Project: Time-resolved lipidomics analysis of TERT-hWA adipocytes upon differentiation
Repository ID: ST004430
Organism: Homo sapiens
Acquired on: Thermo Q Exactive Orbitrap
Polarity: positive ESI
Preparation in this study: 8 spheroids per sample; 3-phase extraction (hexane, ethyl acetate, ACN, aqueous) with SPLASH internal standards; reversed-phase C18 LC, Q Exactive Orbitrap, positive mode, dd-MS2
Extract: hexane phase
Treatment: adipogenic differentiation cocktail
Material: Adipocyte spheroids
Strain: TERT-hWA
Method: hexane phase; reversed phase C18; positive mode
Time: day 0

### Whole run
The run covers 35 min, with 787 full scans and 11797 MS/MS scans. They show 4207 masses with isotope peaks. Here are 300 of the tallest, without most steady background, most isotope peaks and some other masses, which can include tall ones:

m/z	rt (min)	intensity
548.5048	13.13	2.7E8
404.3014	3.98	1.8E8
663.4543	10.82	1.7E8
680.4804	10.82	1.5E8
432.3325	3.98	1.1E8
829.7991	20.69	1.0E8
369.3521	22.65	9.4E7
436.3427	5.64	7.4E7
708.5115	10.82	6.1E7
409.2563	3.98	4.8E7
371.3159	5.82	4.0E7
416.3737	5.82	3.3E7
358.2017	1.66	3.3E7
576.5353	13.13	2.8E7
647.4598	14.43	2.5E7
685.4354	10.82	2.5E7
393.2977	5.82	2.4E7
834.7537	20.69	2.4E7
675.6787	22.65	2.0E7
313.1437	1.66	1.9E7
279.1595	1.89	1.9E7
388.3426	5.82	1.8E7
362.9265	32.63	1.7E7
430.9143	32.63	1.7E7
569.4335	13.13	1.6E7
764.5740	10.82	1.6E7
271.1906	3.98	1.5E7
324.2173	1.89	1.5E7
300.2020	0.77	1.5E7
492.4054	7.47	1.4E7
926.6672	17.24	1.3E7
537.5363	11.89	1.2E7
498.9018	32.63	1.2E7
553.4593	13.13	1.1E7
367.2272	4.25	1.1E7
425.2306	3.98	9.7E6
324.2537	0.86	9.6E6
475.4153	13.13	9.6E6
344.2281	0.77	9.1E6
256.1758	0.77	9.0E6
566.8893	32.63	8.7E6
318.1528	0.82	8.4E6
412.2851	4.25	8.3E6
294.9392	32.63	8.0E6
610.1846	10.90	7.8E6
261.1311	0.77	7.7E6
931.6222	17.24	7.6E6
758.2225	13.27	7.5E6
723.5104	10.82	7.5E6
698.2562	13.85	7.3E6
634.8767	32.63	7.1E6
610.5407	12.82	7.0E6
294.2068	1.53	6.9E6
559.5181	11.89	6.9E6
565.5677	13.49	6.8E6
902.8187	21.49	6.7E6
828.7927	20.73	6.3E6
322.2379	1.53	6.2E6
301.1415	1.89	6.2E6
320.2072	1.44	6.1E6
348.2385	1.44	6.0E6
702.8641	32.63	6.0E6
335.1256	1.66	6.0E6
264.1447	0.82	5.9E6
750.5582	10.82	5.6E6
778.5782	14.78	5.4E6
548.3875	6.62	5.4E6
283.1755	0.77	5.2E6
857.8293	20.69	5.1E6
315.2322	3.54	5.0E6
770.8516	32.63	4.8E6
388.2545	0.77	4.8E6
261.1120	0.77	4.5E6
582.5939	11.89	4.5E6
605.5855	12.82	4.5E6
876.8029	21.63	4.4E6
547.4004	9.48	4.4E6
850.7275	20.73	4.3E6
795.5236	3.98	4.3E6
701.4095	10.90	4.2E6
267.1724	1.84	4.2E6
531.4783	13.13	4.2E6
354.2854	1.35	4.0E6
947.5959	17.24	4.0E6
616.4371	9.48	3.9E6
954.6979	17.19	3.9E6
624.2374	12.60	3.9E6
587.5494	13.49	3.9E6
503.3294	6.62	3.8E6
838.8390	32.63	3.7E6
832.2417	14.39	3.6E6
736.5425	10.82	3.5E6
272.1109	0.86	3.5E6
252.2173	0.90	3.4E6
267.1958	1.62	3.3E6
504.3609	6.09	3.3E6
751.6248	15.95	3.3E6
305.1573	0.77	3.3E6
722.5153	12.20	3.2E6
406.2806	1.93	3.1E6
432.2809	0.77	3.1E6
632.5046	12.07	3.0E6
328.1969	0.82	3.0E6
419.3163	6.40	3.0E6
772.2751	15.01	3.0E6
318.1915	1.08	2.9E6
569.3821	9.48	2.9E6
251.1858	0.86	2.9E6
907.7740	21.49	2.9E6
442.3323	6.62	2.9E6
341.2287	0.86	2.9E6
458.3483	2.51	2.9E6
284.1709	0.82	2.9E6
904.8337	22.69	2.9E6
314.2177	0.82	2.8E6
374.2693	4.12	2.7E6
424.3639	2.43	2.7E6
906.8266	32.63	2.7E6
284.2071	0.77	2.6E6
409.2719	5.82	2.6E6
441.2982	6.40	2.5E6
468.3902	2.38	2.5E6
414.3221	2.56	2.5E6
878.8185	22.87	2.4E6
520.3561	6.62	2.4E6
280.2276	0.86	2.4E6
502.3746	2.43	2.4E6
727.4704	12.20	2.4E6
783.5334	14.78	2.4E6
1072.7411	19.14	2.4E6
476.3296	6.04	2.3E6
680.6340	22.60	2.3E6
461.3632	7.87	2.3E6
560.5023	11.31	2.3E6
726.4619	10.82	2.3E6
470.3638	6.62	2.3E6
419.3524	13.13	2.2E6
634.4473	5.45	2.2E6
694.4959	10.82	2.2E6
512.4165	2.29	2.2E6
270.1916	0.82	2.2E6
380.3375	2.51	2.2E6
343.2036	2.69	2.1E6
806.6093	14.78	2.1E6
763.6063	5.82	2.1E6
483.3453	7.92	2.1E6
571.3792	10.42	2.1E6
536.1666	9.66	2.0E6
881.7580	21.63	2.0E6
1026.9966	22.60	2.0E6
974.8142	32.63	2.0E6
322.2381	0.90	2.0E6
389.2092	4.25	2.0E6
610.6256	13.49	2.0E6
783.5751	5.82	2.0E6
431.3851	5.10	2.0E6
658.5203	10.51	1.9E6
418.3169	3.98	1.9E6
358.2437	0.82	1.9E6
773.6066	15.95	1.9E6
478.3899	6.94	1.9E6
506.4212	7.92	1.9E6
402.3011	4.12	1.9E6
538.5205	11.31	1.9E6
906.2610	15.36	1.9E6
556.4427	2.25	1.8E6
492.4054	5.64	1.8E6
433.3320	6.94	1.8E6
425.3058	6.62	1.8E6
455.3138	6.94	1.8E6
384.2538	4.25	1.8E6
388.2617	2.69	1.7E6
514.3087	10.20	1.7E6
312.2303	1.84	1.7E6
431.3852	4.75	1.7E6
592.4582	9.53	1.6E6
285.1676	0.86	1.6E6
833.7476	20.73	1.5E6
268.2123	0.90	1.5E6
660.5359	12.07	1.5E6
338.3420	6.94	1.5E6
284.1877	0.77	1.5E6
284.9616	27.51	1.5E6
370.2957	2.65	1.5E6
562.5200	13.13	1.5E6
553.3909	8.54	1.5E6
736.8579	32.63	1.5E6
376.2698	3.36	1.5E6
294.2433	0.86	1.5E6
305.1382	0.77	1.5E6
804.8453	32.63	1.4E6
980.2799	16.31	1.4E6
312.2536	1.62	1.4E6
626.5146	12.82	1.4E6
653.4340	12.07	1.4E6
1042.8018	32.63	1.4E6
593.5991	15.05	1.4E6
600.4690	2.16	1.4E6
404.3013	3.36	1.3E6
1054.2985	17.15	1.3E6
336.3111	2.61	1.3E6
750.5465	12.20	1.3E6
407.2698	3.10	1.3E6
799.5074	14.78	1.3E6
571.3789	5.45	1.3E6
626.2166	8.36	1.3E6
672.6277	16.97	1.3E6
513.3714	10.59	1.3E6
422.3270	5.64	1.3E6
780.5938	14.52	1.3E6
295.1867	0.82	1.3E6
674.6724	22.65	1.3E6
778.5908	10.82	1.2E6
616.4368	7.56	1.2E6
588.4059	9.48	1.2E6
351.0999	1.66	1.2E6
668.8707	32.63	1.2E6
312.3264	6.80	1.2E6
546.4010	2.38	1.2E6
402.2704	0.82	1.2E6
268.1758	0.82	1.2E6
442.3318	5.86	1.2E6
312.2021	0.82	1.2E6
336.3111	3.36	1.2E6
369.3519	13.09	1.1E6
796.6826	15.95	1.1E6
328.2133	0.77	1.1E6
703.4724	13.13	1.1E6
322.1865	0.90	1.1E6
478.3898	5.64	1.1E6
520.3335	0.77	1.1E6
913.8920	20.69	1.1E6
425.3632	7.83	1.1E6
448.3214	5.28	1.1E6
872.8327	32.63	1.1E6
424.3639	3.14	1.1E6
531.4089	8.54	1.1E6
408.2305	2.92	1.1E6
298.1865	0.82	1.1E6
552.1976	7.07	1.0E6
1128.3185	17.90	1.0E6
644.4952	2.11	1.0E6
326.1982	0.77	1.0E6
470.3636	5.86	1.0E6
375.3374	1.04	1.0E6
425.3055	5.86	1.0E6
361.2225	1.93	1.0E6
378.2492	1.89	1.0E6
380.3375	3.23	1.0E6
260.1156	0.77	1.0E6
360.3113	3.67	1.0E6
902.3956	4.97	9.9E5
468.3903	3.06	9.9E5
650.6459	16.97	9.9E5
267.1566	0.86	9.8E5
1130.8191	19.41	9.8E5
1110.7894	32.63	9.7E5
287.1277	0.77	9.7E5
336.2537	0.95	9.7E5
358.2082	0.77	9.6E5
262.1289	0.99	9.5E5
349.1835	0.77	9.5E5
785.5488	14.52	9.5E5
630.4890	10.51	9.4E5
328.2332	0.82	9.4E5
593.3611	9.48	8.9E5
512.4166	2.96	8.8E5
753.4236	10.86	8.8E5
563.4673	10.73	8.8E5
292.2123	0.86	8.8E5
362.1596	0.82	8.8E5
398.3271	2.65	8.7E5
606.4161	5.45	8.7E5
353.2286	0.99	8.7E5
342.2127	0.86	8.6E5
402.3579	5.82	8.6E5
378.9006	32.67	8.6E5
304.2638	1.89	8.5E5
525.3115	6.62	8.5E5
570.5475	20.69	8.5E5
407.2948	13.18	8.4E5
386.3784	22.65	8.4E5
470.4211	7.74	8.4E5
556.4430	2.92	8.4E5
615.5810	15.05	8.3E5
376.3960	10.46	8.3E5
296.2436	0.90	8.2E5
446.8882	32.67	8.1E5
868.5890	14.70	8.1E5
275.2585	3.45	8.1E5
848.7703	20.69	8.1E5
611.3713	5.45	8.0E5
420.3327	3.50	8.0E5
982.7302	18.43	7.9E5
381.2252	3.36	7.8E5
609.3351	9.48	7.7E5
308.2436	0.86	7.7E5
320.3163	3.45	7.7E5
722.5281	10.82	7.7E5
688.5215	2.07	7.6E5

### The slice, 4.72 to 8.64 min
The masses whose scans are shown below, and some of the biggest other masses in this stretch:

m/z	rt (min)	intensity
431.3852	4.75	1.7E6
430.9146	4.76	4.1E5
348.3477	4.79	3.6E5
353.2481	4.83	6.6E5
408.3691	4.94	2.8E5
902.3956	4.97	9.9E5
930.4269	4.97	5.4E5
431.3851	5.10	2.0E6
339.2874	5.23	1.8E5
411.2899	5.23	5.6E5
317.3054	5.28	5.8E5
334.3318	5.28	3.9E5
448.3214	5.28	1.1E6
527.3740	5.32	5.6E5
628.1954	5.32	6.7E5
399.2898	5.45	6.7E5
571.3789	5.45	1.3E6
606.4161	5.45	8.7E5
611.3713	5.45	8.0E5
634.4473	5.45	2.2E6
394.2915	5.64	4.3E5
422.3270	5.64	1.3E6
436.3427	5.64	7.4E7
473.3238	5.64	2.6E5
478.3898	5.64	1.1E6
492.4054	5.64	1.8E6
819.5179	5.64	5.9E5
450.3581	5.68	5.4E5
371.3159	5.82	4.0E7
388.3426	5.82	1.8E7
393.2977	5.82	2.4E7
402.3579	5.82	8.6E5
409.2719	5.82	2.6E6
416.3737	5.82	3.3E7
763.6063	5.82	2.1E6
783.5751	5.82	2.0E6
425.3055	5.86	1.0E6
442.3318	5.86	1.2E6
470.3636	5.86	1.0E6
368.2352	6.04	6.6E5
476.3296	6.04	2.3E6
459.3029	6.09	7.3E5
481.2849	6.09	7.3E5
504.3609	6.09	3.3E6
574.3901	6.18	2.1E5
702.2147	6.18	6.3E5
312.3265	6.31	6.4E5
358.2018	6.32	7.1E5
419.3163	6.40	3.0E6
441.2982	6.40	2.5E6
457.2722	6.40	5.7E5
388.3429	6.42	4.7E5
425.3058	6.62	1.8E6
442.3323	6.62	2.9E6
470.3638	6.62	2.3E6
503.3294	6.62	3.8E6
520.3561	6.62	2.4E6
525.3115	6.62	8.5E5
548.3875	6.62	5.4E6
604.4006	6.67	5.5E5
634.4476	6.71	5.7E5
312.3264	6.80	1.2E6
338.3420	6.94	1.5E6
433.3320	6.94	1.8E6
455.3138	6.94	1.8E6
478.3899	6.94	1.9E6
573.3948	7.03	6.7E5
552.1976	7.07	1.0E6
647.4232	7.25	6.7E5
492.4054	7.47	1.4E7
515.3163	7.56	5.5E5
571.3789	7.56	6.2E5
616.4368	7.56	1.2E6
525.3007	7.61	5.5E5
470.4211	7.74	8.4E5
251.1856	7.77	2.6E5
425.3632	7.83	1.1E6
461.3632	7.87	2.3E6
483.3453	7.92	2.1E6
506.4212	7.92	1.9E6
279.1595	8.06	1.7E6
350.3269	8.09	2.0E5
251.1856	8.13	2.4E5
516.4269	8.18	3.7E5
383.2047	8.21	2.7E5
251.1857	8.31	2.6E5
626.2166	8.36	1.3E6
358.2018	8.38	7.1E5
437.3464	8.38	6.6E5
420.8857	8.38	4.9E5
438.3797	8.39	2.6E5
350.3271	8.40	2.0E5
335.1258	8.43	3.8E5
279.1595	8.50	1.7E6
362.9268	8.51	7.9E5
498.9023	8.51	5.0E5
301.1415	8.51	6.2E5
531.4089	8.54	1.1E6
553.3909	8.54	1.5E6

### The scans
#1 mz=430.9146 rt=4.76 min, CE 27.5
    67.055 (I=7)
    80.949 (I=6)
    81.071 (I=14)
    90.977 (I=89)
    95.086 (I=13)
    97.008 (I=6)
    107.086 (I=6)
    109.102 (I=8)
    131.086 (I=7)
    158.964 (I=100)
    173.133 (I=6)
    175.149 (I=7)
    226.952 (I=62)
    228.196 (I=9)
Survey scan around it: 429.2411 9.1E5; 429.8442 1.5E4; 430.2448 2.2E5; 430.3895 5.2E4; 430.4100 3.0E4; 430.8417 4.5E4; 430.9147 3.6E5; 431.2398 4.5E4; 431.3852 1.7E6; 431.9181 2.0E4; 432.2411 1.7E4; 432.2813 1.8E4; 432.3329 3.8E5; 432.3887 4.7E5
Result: Likely salt cluster ion. The spectrum may be mixed.

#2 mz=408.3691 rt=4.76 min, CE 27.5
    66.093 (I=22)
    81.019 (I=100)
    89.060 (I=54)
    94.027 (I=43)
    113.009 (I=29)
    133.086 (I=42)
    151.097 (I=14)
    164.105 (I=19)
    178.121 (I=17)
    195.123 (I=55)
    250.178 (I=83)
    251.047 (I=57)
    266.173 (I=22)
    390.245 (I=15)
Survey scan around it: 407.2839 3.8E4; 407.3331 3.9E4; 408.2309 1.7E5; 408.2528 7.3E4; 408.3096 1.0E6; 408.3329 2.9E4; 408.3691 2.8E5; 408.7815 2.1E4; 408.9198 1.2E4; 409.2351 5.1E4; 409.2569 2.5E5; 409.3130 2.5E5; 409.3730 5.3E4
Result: Likely formula C22H46O5 ([M+NH4]+, ion C22H50NO5+). A better scan would help confirm this. The spectrum may be mixed.
Structure candidates for C22H46O5 [M+NH4]+, most likely first:
  2-[2-[2-(2-tetradecoxyethoxy)ethoxy]ethoxy]ethanol, CCCCCCCCCCCCCCOCCOCCOCCOCCO 0.29
  not listed 0.71
Peak assignments:
  195.123: C8H19O5+
  151.097: C6H15O4+

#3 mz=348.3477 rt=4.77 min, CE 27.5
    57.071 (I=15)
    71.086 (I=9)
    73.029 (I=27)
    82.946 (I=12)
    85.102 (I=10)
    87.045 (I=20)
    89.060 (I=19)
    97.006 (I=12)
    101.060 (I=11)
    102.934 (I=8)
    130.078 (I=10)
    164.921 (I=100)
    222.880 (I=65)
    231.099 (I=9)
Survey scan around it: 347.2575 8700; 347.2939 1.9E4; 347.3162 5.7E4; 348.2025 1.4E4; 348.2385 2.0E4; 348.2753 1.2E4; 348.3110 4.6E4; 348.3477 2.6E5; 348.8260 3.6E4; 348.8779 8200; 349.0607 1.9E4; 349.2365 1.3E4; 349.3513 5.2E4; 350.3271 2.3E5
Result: Fragments with one fitting formula: 101.060 C5H9O2+, 87.045 C4H7O2+.

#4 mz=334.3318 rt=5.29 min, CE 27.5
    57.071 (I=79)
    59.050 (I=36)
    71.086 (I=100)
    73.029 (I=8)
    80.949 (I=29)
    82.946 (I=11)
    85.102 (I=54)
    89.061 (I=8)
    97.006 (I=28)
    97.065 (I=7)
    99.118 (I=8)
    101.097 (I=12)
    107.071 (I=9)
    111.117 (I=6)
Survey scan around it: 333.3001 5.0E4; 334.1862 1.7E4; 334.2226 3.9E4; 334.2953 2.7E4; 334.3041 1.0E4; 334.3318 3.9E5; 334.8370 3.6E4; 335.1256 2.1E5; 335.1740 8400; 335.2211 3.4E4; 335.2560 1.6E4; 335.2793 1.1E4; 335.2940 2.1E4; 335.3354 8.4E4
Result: Composition C19H44NO3+; not identified further. Another ion of the same compound would help confirm this.
Peak assignments:
  111.117: C8H15+
  107.071: C4H11O3+
  101.097: C6H13O+
  99.118: C7H15+
  97.065: C6H9O+
  85.102: C6H13+
  73.029: C3H5O2+
  71.086: C5H11+
  59.050: C3H7O+
  57.071: C4H9+

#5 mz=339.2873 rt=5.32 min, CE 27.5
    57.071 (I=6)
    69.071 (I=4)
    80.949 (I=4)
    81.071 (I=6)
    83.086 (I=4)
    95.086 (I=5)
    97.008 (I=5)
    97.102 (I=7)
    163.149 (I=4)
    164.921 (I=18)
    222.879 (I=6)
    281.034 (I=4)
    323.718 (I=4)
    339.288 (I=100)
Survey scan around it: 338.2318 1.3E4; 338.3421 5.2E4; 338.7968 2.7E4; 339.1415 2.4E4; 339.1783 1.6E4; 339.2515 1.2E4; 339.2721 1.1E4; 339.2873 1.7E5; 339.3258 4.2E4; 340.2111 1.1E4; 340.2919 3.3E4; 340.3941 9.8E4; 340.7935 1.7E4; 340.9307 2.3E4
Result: Appears at about the same time as scan 4, and together they fit one molecule, C19H40O3, as [M+NH4]+ there and [M+Na]+ here. So this ion is probably C19H40NaO3+.
Peak assignments:
  339.288: C19H40NaO3+ precursor
  163.149: C12H19+
  97.102: C7H13+
  95.086: C7H11+
  83.086: C6H11+
  81.071: C6H9+
  69.071: C5H9+
  57.071: C4H9+

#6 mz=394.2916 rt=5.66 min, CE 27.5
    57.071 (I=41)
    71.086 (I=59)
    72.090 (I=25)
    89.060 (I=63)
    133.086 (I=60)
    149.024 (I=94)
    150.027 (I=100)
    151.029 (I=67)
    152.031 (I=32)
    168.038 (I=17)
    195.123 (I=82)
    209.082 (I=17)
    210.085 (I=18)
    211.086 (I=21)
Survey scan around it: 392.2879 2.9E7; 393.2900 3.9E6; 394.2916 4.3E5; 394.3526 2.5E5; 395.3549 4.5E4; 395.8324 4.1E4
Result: Fragments with one fitting formula: 133.086 C6H13O3+, 89.060 C4H9O2+. Possible markers: 133.086 (polyethylene glycol unit), 89.060 (polyethylene glycol unit).

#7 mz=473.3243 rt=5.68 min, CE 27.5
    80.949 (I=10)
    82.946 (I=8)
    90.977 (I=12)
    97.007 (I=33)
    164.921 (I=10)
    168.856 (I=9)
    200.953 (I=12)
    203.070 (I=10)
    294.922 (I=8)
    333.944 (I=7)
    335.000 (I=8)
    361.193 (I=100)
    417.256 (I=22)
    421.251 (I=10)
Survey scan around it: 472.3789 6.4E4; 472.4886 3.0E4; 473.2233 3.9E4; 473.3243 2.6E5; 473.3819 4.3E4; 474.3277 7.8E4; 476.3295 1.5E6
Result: Ion formula probably C24H50KO6+. Another ion of the same compound would help confirm this. Some main peaks are unassigned, so the spectrum may be mixed.

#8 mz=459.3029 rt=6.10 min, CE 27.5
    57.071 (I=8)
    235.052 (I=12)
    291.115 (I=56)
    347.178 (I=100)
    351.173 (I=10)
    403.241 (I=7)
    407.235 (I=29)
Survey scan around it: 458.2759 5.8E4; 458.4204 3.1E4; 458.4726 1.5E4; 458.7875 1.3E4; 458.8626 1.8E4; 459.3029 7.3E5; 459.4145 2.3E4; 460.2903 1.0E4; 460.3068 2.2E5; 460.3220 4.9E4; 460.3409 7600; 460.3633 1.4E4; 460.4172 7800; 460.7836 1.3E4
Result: Tentatively bis(2,4-ditert-butylphenyl) hydrogen phosphite, CC(C)(C)c1ccc(OP(O)Oc2ccc(C(C)(C)C)cc2C(C)(C)C)c(C(C)(C)C)c1 (C28H43O3P, [M+H]+). Class: Benzene and substituted derivatives.
Structure candidates for C28H43O3P [M+H]+, most likely first:
  bis(2,4-ditert-butylphenyl) hydrogen phosphite, CC(C)(C)c1ccc(OP(O)Oc2ccc(C(C)(C)C)cc2C(C)(C)C)c(C(C)(C)C)c1 0.60
  not listed 0.40
Peak assignments:
  403.241: C24H36O3P+
  347.178: C20H28O3P+
  291.115: C16H20O3P+
  235.052: C12H12O3P+
  57.071: C4H9+

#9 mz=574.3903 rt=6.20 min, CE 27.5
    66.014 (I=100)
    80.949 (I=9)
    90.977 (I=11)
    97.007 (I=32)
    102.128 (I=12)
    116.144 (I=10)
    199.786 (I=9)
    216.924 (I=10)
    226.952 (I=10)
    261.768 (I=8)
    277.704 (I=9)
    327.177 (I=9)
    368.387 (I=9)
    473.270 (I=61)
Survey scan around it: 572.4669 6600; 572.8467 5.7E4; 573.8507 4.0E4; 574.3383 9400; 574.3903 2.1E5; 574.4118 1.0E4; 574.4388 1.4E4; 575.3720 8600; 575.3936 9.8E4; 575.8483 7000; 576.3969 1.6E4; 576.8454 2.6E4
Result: Fragments with one fitting formula: 116.144 C7H18N+, 102.128 C6H16N+.

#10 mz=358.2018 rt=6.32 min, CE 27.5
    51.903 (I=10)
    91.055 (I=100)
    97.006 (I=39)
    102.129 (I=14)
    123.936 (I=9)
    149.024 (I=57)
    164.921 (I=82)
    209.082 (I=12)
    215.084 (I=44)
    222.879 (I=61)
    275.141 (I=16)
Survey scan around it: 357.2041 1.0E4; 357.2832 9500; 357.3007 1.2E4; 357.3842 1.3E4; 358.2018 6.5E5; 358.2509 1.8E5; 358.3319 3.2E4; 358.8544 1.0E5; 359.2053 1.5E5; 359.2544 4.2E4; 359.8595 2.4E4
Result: Ion formula probably C21H28NO4+. The call may need more than this one scan. Some main peaks are unassigned, so the spectrum may be mixed.

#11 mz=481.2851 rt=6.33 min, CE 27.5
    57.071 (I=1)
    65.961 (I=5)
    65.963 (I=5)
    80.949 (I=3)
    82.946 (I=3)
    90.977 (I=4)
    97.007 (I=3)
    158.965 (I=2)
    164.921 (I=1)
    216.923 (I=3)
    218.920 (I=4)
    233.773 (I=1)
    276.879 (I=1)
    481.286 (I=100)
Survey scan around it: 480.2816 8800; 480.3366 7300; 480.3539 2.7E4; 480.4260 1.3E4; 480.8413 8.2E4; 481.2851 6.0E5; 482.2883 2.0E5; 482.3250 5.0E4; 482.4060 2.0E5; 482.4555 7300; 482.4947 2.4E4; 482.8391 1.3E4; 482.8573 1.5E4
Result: This mass peaks at the same time as that of scan 8, and together they fit one molecule, C28H43O3P, as [M+H]+ there and [M+Na]+ here. So this ion is probably C28H43NaO3P+.

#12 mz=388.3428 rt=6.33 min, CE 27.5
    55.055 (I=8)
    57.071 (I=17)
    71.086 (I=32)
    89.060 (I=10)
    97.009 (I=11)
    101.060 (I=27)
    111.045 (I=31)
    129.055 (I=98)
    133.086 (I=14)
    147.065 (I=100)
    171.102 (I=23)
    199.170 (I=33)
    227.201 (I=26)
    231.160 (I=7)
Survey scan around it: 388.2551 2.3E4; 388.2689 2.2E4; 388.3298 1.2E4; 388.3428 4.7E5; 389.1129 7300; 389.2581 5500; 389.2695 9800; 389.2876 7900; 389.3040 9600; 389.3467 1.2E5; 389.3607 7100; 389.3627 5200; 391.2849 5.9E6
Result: Likely Di(2-ethylhexyl) adipate, CCCCC(CC)COC(=O)CCCCC(=O)OCC(CC)CCCC (C22H42O4, [M+NH4]+). Class: Fatty Acyls.
Structure candidates for C22H42O4 [M+NH4]+, most likely first:
  Di(2-ethylhexyl) adipate, CCCCC(CC)COC(=O)CCCCC(=O)OCC(CC)CCCC 0.90
  not listed 0.10
Peak assignments:
  231.160: C12H23O4+
  227.201: C14H27O2+
  199.170: C12H23O2+
  171.102: C9H15O3+
  147.065: C6H11O4+
  129.055: C6H9O3+
  111.045: C6H7O2+
  101.060: C5H9O2+
  71.086: C5H11+
  57.071: C4H9+
  55.055: C4H7+

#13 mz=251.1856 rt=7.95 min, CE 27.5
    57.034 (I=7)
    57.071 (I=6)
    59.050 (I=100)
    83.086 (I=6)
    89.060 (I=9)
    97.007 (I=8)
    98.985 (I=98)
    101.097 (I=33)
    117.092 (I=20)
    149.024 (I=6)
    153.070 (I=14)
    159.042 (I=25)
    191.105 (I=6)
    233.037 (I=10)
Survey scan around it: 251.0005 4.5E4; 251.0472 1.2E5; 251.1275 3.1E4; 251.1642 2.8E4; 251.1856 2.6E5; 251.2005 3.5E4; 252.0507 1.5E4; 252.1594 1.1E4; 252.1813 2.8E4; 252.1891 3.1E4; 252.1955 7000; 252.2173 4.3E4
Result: Likely formula C12H26O5 ([M+H]+, ion C12H27O5+). Class: Organooxygen compounds.
Structure candidates for C12H26O5 [M+H]+, most likely first:
  Tetrapropylene glycol, CC(O)COC(C)COC(C)COC(C)CO 0.31
  1-[2-[2-(2-hydroxypropoxy)propoxy]propoxy]propan-2-ol, CC(O)COCC(C)OCC(C)OCC(C)O 0.06
  3-[3-[3-(3-hydroxypropoxy)propoxy]propoxy]propan-1-ol, OCCCOCCCOCCCOCCCO 0.05
  CC(O)COC(C)COCC(C)OCC(C)O 0.03
  not listed 0.55
Peak assignments:
  117.092: C6H13O2+
  101.097: C6H13O+
  89.060: C4H9O2+
  83.086: C6H11+
  59.050: C3H7O+
  57.071: C4H9+
  57.034: C3H5O+

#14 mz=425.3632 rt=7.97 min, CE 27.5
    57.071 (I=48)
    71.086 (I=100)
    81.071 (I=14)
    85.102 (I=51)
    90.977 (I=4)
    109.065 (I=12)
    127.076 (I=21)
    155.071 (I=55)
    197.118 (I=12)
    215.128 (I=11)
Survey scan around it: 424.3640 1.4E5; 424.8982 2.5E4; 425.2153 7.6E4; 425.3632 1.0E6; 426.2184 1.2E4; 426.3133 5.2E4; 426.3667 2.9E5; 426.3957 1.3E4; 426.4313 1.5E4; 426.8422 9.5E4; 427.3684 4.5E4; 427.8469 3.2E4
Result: Putatively DINCH (C26H48O4, [M+H]+): C(CCCC(C)C)CCOC(=O)C1CCCCC1C(=O)OCCCCCCC(C)C.
Peak assignments:
  155.071: C8H11O3+
  127.076: C7H11O2+
  109.065: C7H9O+
  85.102: C6H13+
  81.071: C6H9+
  71.086: C5H11+
  57.071: C4H9+

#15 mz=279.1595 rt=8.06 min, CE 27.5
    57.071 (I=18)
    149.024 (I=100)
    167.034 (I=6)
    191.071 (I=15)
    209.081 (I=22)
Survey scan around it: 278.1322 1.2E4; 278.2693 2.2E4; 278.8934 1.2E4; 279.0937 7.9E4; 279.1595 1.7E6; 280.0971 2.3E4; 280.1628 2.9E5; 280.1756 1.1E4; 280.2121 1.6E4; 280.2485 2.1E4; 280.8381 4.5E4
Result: Likely formula C16H22O4 ([M+H]+, ion C16H23O4+). Class: Benzene and substituted derivatives.
Structure candidates for C16H22O4 [M+H]+, most likely first:
  2-O-pentan-2-yl 1-O-propyl benzene-1,2-dicarboxylate, CCCOC(=O)c1ccccc1C(=O)OC(C)CCC 0.06
  Dibutyl phthalate, CCCCOC(=O)c1ccccc1C(=O)OCCCC 0.04
  Diisobutyl phthalate, CC(C)COC(=O)c1ccccc1C(=O)OCC(C)C 0.03
  not listed 0.87
Peak assignments:
  209.081: C11H13O4+
  191.071: C11H11O3+
  167.034: C8H7O4+
  149.024: C8H5O3+
  57.071: C4H9+

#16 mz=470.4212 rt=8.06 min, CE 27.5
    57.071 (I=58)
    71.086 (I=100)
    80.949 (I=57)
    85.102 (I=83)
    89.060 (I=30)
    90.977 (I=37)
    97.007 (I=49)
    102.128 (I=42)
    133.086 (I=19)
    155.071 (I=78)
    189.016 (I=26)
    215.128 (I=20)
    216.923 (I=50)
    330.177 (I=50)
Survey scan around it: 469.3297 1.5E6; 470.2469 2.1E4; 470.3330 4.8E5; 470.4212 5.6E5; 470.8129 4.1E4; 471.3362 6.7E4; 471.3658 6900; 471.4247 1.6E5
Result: Composition C28H56NO4+; not identified further. Class: Fatty Acyls.
Peak assignments:
  215.128: C11H19O4+
  155.071: C8H11O3+
  85.102: C6H13+
  71.086: C5H11+
  57.071: C4H9+

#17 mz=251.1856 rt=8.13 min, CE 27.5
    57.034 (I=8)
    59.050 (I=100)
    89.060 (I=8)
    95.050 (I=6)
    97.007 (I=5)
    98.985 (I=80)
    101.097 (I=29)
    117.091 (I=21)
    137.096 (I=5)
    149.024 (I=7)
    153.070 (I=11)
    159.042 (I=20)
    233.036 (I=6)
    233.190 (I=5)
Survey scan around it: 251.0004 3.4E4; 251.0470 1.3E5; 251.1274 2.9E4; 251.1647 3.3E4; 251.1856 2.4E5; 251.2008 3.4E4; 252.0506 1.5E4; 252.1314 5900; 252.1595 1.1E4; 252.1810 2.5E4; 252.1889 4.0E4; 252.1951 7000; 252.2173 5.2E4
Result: Likely formula C12H26O5 ([M+H]+, ion C12H27O5+). Class: Organooxygen compounds.
Structure candidates for C12H26O5 [M+H]+, most likely first:
  Tetrapropylene glycol, CC(O)COC(C)COC(C)COC(C)CO 0.31
  1-[2-[2-(2-hydroxypropoxy)propoxy]propoxy]propan-2-ol, CC(O)COCC(C)OCC(C)OCC(C)O 0.06
  3-[3-[3-(3-hydroxypropoxy)propoxy]propoxy]propan-1-ol, OCCCOCCCOCCCOCCCO 0.05
  CC(O)COC(C)COCC(C)OCC(C)O 0.03
  not listed 0.55
Peak assignments:
  137.096: C9H13O+
  117.091: C6H13O2+
  101.097: C6H13O+
  95.050: C6H7O+
  89.060: C4H9O2+
  59.050: C3H7O+
  57.034: C3H5O+

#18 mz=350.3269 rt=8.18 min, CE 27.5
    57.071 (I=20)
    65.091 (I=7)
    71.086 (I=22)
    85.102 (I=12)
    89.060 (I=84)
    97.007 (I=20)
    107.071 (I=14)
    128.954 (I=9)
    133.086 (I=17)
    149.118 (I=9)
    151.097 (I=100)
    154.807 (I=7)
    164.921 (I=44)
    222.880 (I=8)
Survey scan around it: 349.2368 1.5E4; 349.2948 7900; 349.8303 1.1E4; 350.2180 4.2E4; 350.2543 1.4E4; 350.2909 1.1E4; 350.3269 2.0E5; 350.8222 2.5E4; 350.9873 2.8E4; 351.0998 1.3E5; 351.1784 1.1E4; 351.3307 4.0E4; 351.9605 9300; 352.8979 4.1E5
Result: Likely formula C19H40O4 ([M+NH4]+, ion C19H44NO4+). Class: Organooxygen compounds.
Structure candidates for C19H40O4 [M+NH4]+, most likely first:
  2-[2-(2-tridecoxyethoxy)ethoxy]ethanol, CCCCCCCCCCCCCOCCOCCOCCO 0.49
  2-[2-(2-tridecan-2-yloxyethoxy)ethoxy]ethanol, CCCCCCCCCCCC(C)OCCOCCOCCO 0.05
  not listed 0.46
Peak assignments:
  151.097: C6H15O4+
  149.118: C7H17O3+
  107.071: C4H11O3+
  85.102: C6H13+
  71.086: C5H11+
  57.071: C4H9+

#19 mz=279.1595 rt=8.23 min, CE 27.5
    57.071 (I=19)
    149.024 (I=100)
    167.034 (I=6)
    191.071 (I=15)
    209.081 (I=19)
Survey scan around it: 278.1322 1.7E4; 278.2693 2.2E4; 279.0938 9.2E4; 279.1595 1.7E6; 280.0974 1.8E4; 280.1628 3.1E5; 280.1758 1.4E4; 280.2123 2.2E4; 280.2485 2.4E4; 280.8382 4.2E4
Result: Likely formula C16H22O4 ([M+H]+, ion C16H23O4+). Class: Benzene and substituted derivatives.
Structure candidates for C16H22O4 [M+H]+, most likely first:
  2-O-pentan-2-yl 1-O-propyl benzene-1,2-dicarboxylate, CCCOC(=O)c1ccccc1C(=O)OC(C)CCC 0.06
  Dibutyl phthalate, CCCCOC(=O)c1ccccc1C(=O)OCCCC 0.04
  Diisobutyl phthalate, CC(C)COC(=O)c1ccccc1C(=O)OCC(C)C 0.03
  not listed 0.87
Peak assignments:
  209.081: C11H13O4+
  191.071: C11H11O3+
  167.034: C8H7O4+
  149.024: C8H5O3+
  57.071: C4H9+

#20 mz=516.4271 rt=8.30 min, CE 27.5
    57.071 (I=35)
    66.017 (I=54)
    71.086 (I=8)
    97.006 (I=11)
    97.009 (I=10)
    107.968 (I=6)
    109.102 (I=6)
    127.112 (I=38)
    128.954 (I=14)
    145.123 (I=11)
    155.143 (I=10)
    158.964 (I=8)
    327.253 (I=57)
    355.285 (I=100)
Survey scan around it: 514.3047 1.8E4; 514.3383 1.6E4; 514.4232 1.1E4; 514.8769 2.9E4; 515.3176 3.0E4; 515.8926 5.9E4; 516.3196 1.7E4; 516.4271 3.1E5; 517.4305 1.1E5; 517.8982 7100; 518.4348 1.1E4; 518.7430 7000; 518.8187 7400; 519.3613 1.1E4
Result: Likely formula C29H54O6 ([M+NH4]+, ion C29H58NO6+). Class: Glycerolipids.
Peak assignments:
  355.285: C21H39O4+
  327.253: C19H35O4+
  155.143: C10H19O+
  145.123: C8H17O2+
  127.112: C8H15O+
  109.102: C8H13+
  71.086: C5H11+
  57.071: C4H9+

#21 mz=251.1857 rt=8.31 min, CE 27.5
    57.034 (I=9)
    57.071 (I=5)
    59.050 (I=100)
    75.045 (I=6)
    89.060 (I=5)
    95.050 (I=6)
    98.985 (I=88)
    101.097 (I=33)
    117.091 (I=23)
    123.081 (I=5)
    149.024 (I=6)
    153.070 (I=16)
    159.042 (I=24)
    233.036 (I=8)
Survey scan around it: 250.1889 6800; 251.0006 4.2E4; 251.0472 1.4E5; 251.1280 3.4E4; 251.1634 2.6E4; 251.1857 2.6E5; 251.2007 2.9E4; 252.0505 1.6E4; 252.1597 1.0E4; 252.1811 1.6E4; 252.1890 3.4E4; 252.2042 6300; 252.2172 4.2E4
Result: Likely formula C12H26O5 ([M+H]+, ion C12H27O5+). Class: Organooxygen compounds.
Structure candidates for C12H26O5 [M+H]+, most likely first:
  Tetrapropylene glycol, CC(O)COC(C)COC(C)COC(C)CO 0.31
  1-[2-[2-(2-hydroxypropoxy)propoxy]propoxy]propan-2-ol, CC(O)COCC(C)OCC(C)OCC(C)O 0.06
  3-[3-[3-(3-hydroxypropoxy)propoxy]propoxy]propan-1-ol, OCCCOCCCOCCCOCCCO 0.05
  CC(O)COC(C)COCC(C)OCC(C)O 0.03
  not listed 0.55
Peak assignments:
  123.081: C8H11O+
  117.091: C6H13O2+
  101.097: C6H13O+
  95.050: C6H7O+
  89.060: C4H9O2+
  75.045: C3H7O2+
  59.050: C3H7O+
  57.071: C4H9+
  57.034: C3H5O+

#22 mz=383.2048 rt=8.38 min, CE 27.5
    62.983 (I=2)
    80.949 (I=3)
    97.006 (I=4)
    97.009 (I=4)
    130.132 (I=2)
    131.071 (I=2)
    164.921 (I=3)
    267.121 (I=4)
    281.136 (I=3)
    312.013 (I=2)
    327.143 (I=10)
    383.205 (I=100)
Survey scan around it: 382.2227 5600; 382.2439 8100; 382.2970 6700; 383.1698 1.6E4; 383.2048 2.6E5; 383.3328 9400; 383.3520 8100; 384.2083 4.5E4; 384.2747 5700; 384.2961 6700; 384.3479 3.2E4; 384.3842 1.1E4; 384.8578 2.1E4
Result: Tributyl citrate, CCCCOC(=O)CC(O)(CC(=O)OCCCC)C(=O)OCCCC or a close isomer (C18H32O7, [M+Na]+). Class: Carboxylic acids and derivatives.
Structure candidates for C18H32O7 [M+Na]+, most likely first:
  Tributyl citrate, CCCCOC(=O)CC(O)(CC(=O)OCCCC)C(=O)OCCCC 0.40
  tris(2-methylpropyl) 2-hydroxypropane-1,2,3-tricarboxylate, CC(C)COC(=O)CC(O)(CC(=O)OCC(C)C)C(=O)OCC(C)C 0.07
  not listed 0.53
Peak assignments:
  383.205: C18H32NaO7+ precursor
  327.143: C14H24NaO7+
  281.136: C13H22NaO5+
  267.121: C12H20NaO5+
  131.071: C6H11O3+

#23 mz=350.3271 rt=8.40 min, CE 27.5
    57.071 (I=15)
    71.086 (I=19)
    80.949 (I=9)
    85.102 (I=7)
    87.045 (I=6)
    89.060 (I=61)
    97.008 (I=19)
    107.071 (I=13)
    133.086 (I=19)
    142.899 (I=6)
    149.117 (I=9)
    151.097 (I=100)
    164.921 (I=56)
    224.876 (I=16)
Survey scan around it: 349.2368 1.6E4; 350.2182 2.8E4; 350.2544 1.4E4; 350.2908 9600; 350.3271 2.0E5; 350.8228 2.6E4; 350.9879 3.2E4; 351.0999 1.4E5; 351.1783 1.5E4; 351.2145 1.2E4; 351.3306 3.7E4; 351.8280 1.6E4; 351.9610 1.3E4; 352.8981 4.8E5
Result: Likely formula C19H40O4 ([M+NH4]+, ion C19H44NO4+). Class: Organooxygen compounds.
Structure candidates for C19H40O4 [M+NH4]+, most likely first:
  2-[2-(2-tridecoxyethoxy)ethoxy]ethanol, CCCCCCCCCCCCCOCCOCCOCCO 0.49
  2-[2-(2-tridecan-2-yloxyethoxy)ethoxy]ethanol, CCCCCCCCCCCC(C)OCCOCCOCCO 0.05
  not listed 0.46
Peak assignments:
  151.097: C6H15O4+
  149.117: C7H17O3+
  107.071: C4H11O3+
  87.045: C4H7O2+
  85.102: C6H13+
  71.086: C5H11+
  57.071: C4H9+

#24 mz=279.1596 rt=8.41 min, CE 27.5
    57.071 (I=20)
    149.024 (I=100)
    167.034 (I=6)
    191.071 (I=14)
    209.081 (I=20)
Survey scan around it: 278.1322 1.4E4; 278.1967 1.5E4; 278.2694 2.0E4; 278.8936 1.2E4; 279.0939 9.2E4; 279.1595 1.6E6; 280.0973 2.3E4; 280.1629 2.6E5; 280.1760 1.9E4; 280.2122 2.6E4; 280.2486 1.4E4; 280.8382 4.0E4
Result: Likely formula C16H22O4 ([M+H]+, ion C16H23O4+). Class: Benzene and substituted derivatives.
Structure candidates for C16H22O4 [M+H]+, most likely first:
  2-O-pentan-2-yl 1-O-propyl benzene-1,2-dicarboxylate, CCCOC(=O)c1ccccc1C(=O)OC(C)CCC 0.06
  Dibutyl phthalate, CCCCOC(=O)c1ccccc1C(=O)OCCCC 0.04
  Diisobutyl phthalate, CC(C)COC(=O)c1ccccc1C(=O)OCC(C)C 0.03
  not listed 0.87
Peak assignments:
  209.081: C11H13O4+
  191.071: C11H11O3+
  167.034: C8H7O4+
  149.024: C8H5O3+
  57.071: C4H9+

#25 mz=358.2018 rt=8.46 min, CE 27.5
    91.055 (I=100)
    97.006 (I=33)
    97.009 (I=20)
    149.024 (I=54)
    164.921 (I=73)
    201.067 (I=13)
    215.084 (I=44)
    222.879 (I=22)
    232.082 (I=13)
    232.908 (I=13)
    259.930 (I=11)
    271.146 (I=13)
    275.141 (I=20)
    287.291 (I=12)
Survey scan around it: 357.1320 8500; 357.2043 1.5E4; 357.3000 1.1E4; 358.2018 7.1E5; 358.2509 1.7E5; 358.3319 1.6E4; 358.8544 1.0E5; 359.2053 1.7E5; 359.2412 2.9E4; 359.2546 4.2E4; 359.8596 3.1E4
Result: Ion formula probably C21H28NO4+. The call may need more than this one scan. Some main peaks are unassigned, so the spectrum may be mixed.

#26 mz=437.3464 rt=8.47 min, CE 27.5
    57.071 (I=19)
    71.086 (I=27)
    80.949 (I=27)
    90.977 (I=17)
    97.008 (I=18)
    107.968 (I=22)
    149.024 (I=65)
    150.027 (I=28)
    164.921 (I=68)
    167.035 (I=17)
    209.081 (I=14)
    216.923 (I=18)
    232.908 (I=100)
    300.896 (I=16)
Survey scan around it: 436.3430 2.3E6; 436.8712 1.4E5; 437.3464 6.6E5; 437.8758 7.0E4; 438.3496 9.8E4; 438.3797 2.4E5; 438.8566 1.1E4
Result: Composition C26H46NO4+; not identified further. The selected precursor is its M+1 isotope peak.

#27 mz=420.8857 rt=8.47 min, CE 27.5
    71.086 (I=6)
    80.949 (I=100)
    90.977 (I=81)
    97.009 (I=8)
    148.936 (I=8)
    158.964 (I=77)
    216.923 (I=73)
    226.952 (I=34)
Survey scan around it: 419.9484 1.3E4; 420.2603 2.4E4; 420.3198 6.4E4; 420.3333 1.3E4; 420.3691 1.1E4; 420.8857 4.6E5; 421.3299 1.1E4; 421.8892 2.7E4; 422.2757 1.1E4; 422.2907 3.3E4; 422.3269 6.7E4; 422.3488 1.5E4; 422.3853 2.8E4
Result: Likely inorganic or metal-containing ion.

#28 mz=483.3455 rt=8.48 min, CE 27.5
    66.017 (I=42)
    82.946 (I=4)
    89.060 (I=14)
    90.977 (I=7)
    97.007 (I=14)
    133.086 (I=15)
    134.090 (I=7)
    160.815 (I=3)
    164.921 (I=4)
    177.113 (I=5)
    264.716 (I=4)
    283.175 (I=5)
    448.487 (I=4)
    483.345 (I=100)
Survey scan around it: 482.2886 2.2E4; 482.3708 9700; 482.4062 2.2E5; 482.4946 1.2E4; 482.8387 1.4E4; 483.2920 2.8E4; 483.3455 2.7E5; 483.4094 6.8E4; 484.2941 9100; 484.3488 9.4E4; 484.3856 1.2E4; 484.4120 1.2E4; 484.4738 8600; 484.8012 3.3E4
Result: Ion formula probably C29H48NaO4+. A better scan would help confirm this.

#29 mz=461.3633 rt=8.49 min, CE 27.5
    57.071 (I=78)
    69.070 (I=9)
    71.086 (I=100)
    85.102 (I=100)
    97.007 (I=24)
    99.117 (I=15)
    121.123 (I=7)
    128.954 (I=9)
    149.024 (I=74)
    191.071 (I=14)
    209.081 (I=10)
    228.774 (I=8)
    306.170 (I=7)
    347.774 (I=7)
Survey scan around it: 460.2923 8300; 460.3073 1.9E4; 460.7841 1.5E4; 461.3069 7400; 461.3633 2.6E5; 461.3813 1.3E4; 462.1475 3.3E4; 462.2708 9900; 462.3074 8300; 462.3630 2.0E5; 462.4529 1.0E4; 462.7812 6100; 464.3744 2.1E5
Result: Fragments with one fitting formula: 99.117 C7H15+, 85.102 C6H13+, 69.070 C5H9+.

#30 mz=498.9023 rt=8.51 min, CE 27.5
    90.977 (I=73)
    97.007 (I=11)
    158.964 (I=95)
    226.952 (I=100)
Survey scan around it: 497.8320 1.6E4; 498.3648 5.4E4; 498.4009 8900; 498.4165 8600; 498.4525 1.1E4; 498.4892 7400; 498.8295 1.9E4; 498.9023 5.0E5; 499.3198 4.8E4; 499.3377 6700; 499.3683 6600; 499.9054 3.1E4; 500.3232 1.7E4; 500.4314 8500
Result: Likely salt cluster ion.

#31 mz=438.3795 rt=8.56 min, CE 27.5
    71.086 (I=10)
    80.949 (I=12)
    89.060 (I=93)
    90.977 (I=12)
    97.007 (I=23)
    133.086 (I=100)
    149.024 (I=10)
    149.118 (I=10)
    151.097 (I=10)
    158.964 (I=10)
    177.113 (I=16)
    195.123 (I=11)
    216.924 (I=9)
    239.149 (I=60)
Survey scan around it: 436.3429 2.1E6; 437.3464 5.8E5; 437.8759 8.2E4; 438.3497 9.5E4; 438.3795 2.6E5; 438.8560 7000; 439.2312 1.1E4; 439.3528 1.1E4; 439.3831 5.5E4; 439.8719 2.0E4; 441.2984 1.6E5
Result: Likely formula C23H48O6 ([M+NH4]+, ion C23H52NO6+). Class: Organooxygen compounds.
Peak assignments:
  239.149: C10H23O6+
  195.123: C8H19O5+
  151.097: C6H15O4+
  149.118: C7H17O3+
  71.086: C5H11+

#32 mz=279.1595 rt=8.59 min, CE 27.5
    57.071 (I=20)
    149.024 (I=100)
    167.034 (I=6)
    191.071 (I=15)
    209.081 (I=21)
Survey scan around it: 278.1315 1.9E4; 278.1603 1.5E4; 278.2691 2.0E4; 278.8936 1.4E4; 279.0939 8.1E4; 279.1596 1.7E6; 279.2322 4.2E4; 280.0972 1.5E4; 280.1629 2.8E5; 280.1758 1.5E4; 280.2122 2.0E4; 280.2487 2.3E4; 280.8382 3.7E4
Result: Likely formula C16H22O4 ([M+H]+, ion C16H23O4+). Class: Benzene and substituted derivatives.
Structure candidates for C16H22O4 [M+H]+, most likely first:
  2-O-pentan-2-yl 1-O-propyl benzene-1,2-dicarboxylate, CCCOC(=O)c1ccccc1C(=O)OC(C)CCC 0.06
  Dibutyl phthalate, CCCCOC(=O)c1ccccc1C(=O)OCCCC 0.04
  Diisobutyl phthalate, CC(C)COC(=O)c1ccccc1C(=O)OCC(C)C 0.03
  not listed 0.87
Peak assignments:
  209.081: C11H13O4+
  191.071: C11H11O3+
  167.034: C8H7O4+
  149.024: C8H5O3+
  57.071: C4H9+

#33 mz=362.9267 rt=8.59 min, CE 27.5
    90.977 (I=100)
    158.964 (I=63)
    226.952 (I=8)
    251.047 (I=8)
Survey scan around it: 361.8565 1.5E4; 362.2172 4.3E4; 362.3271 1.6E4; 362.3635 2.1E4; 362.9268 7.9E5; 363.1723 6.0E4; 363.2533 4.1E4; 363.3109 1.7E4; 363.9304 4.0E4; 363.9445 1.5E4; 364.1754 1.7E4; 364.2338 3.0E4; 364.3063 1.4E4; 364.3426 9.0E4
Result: Likely salt cluster ion.

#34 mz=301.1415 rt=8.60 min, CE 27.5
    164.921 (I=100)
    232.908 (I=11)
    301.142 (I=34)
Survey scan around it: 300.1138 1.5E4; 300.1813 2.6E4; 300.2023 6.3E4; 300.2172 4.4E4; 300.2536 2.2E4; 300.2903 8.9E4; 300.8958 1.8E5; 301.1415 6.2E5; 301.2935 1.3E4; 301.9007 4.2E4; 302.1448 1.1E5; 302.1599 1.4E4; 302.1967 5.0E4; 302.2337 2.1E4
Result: Composition C16H22NaO4+; not identified further. Another ion of the same compound would help confirm this. Some main peaks are unassigned, so the spectrum may be mixed.

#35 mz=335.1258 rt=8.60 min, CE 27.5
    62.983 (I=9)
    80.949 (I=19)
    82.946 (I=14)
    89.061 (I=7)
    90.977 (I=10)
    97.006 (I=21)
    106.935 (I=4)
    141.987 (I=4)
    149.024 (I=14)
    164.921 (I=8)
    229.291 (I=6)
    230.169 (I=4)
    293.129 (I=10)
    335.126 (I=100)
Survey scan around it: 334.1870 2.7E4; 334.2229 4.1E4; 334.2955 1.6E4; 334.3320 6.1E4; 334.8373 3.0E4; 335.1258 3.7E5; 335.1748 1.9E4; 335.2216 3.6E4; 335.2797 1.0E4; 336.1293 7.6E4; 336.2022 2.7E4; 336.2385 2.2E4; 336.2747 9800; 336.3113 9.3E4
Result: Composition C19H20NaO4+; not identified further. Another ion of the same compound would help confirm this.

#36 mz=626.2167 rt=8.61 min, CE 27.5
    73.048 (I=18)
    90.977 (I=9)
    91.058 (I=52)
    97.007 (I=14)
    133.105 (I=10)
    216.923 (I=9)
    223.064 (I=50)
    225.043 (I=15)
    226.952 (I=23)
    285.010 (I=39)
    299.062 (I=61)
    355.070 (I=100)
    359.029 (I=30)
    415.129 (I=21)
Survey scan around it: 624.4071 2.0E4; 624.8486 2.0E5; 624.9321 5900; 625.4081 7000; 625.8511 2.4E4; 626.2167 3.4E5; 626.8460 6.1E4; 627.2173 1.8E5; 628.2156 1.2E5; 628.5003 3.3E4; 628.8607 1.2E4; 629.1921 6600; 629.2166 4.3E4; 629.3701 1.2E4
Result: Likely siloxane background ion.

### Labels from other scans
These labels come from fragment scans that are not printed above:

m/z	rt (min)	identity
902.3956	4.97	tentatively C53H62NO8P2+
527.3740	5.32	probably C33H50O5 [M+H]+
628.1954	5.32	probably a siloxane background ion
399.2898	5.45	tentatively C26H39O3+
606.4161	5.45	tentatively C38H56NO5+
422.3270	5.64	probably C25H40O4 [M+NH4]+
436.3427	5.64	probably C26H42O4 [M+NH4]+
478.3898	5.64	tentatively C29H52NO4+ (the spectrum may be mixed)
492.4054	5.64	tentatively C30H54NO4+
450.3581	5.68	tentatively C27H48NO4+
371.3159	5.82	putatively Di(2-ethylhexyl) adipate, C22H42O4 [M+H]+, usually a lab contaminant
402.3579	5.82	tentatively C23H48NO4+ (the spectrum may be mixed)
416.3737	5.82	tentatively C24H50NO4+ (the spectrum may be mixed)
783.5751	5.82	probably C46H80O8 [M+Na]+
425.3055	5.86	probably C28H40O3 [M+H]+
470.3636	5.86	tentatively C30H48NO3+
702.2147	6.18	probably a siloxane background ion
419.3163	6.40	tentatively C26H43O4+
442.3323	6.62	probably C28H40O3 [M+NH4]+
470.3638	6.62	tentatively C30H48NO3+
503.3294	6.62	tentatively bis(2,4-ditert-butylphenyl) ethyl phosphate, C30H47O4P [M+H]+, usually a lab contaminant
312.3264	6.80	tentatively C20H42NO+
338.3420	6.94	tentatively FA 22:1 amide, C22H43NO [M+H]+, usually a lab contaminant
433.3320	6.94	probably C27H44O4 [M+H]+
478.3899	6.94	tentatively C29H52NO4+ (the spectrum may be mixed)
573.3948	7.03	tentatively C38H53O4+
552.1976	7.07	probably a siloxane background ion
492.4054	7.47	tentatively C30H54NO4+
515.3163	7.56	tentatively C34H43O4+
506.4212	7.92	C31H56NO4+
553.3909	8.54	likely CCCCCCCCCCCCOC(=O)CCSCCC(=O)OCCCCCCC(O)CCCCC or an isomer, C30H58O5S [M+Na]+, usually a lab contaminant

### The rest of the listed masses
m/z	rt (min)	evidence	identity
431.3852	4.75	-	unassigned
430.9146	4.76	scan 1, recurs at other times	probably a salt cluster ion (perhaps background, or a peak's tail)
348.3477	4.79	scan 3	unassigned
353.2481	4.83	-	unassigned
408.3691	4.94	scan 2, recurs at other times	probably C22H46O5 [M+NH4]+ (the spectrum may be mixed) (perhaps background, or a peak's tail)
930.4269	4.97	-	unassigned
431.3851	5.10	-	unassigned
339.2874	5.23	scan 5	probably C19H40O3 [M+Na]+
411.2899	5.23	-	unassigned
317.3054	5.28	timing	probably [M+H]+ of the molecule that gives 339.2874 (C19H40O3)
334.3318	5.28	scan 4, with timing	probably [M+NH4]+ of the molecule that gives 339.2874 (C19H40O3)
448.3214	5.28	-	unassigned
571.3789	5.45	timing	probably [M+H-H2O]+ of the molecule that gives 606.4161 (tentatively C38H52O5)
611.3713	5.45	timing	probably [M+Na]+ of the molecule that gives 606.4161 (tentatively C38H52O5)
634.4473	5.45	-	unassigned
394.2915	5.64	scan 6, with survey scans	probably an isotope peak of 391.2848
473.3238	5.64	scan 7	tentatively C24H50KO6+ (the spectrum may be mixed)
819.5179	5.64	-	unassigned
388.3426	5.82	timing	probably [M+NH4]+ of the molecule that gives 371.3159 (putatively Di(2-ethylhexyl) adipate), usually a lab contaminant
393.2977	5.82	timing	probably [M+Na]+ of the molecule that gives 371.3159 (putatively Di(2-ethylhexyl) adipate), usually a lab contaminant
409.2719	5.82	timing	probably [M+K]+ of the molecule that gives 371.3159 (putatively Di(2-ethylhexyl) adipate), usually a lab contaminant
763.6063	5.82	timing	probably [2M+Na]+ of the molecule that gives 371.3159 (putatively Di(2-ethylhexyl) adipate), usually a lab contaminant
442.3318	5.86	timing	probably [M+NH4]+ of the molecule that gives 425.3055 (C28H40O3)
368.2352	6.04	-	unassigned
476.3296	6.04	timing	probably [M+NH4]+ of the molecule that gives 459.3029 (C28H43O3P), usually a lab contaminant
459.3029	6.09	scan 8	tentatively bis(2,4-ditert-butylphenyl) hydrogen phosphite, C28H43O3P [M+H]+, usually a lab contaminant
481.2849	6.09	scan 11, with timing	probably [M+Na]+ of the molecule that gives 459.3029 (C28H43O3P), usually a lab contaminant
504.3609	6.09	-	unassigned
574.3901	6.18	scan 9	unassigned
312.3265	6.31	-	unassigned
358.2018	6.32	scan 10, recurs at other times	tentatively C21H28NO4+ (the spectrum may be mixed) (perhaps background, or a peak's tail)
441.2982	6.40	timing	probably [M+Na]+ of the molecule that gives 419.3163 (tentatively C26H42O4)
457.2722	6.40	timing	probably [M+K]+ of the molecule that gives 419.3163 (tentatively C26H42O4)
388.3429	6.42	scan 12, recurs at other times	likely Di(2-ethylhexyl) adipate, C22H42O4 [M+NH4]+, usually a lab contaminant (perhaps background, or a peak's tail)
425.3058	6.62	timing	probably [M+H]+ of the molecule that gives 442.3323 (C28H40O3)
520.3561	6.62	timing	probably [M+NH4]+ of the molecule that gives 503.3294 (tentatively bis(2,4-ditert-butylphenyl) ethyl phosphate), usually a lab contaminant
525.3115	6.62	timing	probably [M+Na]+ of the molecule that gives 503.3294 (tentatively bis(2,4-ditert-butylphenyl) ethyl phosphate), usually a lab contaminant
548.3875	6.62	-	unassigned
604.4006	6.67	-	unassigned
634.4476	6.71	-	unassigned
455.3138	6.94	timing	probably [M+Na]+ of the molecule that gives 433.3320 (C27H44O4)
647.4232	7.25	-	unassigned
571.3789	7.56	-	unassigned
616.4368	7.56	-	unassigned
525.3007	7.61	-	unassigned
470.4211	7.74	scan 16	C28H56NO4+
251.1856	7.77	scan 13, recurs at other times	probably C12H26O5 [M+H]+ (perhaps background, or a peak's tail)
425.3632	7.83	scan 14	putatively DINCH, C26H48O4 [M+H]+, usually a lab contaminant
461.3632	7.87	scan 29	unassigned
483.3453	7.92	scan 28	tentatively C29H48NaO4+
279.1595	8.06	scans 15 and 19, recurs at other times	probably C16H22O4 [M+H]+ (perhaps background, or a peak's tail)
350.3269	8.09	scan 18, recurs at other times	probably C19H40O4 [M+NH4]+ (perhaps background, or a peak's tail)
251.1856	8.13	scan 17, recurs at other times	probably C12H26O5 [M+H]+ (perhaps background, or a peak's tail)
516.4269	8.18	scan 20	probably C29H54O6 [M+NH4]+
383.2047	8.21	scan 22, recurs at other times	Tributyl citrate or an isomer, C18H32O7 [M+Na]+, usually a lab contaminant (perhaps background, or a peak's tail)
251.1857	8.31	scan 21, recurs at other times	probably C12H26O5 [M+H]+ (perhaps background, or a peak's tail)
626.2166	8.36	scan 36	probably a siloxane background ion
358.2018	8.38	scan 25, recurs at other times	tentatively C21H28NO4+ (the spectrum may be mixed) (perhaps background, or a peak's tail)
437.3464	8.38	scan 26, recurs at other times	perhaps an isotope peak of C26H46NO4+ (perhaps background, or a peak's tail)
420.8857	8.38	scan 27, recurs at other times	probably an inorganic or metal-containing ion (perhaps background, or a peak's tail)
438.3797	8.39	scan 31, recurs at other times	probably C23H48O6 [M+NH4]+ (perhaps background, or a peak's tail)
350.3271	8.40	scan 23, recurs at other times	probably C19H40O4 [M+NH4]+ (perhaps background, or a peak's tail)
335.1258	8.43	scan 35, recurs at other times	probably C19H20NaO4+ (perhaps background, or a peak's tail)
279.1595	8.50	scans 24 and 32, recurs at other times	probably C16H22O4 [M+H]+ (perhaps background, or a peak's tail)
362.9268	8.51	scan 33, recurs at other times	probably a salt cluster ion (perhaps background, or a peak's tail)
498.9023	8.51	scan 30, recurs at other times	probably a salt cluster ion (perhaps background, or a peak's tail)
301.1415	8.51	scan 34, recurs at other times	probably C16H22NaO4+ (the spectrum may be mixed) (perhaps background, or a peak's tail)
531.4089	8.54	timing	probably [M+H]+ of the molecule that gives 553.3909 (likely CCCCCCCCCCCCOC(=O)CCSCCC(=O)OCCCCCCC(O)CCCCC or an isomer), usually a lab contaminant

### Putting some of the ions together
- At 5.23 min, 3 masses probably come from one molecule, C19H40O3: 339.2874 [M+Na]+, 317.3054 [M+H]+ and 334.3318 [M+NH4]+.
- At 5.45 min, 3 masses probably come from one molecule, C38H52O5: 606.4161 [M+NH4]+, 611.3713 [M+Na]+ and 571.3789 [M+H-H2O]+.
- At 5.82 min, 5 masses probably come from one molecule, putatively Di(2-ethylhexyl) adipate (C22H42O4), usually a lab contaminant: 371.3159 [M+H]+, 393.2977 [M+Na]+, 388.3426 [M+NH4]+, 409.2719 [M+K]+ and 763.6063 [2M+Na]+.
- At 5.86 min, 2 masses probably come from one molecule, C28H40O3: 425.3055 [M+H]+ and 442.3318 [M+NH4]+.
- At 6.09 min, 3 masses probably come from one molecule, tentatively bis(2,4-ditert-butylphenyl) hydrogen phosphite (C28H43O3P), usually a lab contaminant: 459.3029 [M+H]+, 481.2849 [M+Na]+ and 476.3296 [M+NH4]+.
- At 6.40 min, 3 masses probably come from one molecule, C26H42O4: 419.3163 [M+H]+, 441.2982 [M+Na]+ and 457.2722 [M+K]+.
- At 6.62 min, 3 masses probably come from one molecule, tentatively bis(2,4-ditert-butylphenyl) ethyl phosphate (C30H47O4P), usually a lab contaminant: 503.3294 [M+H]+, 525.3115 [M+Na]+ and 520.3561 [M+NH4]+.
- At 6.62 min, 2 masses probably come from one molecule, C28H40O3: 442.3323 [M+NH4]+ and 425.3058 [M+H]+.
- At 6.94 min, 2 masses probably come from one molecule, C27H44O4: 433.3320 [M+H]+ and 455.3138 [M+Na]+.
- At 8.54 min, 2 masses probably come from one molecule, likely CCCCCCCCCCCCOC(=O)CCSCCC(=O)OCCCCCCC(O)CCCCC or an isomer (C30H58O5S), usually a lab contaminant: 553.3909 [M+Na]+ and 531.4089 [M+H]+.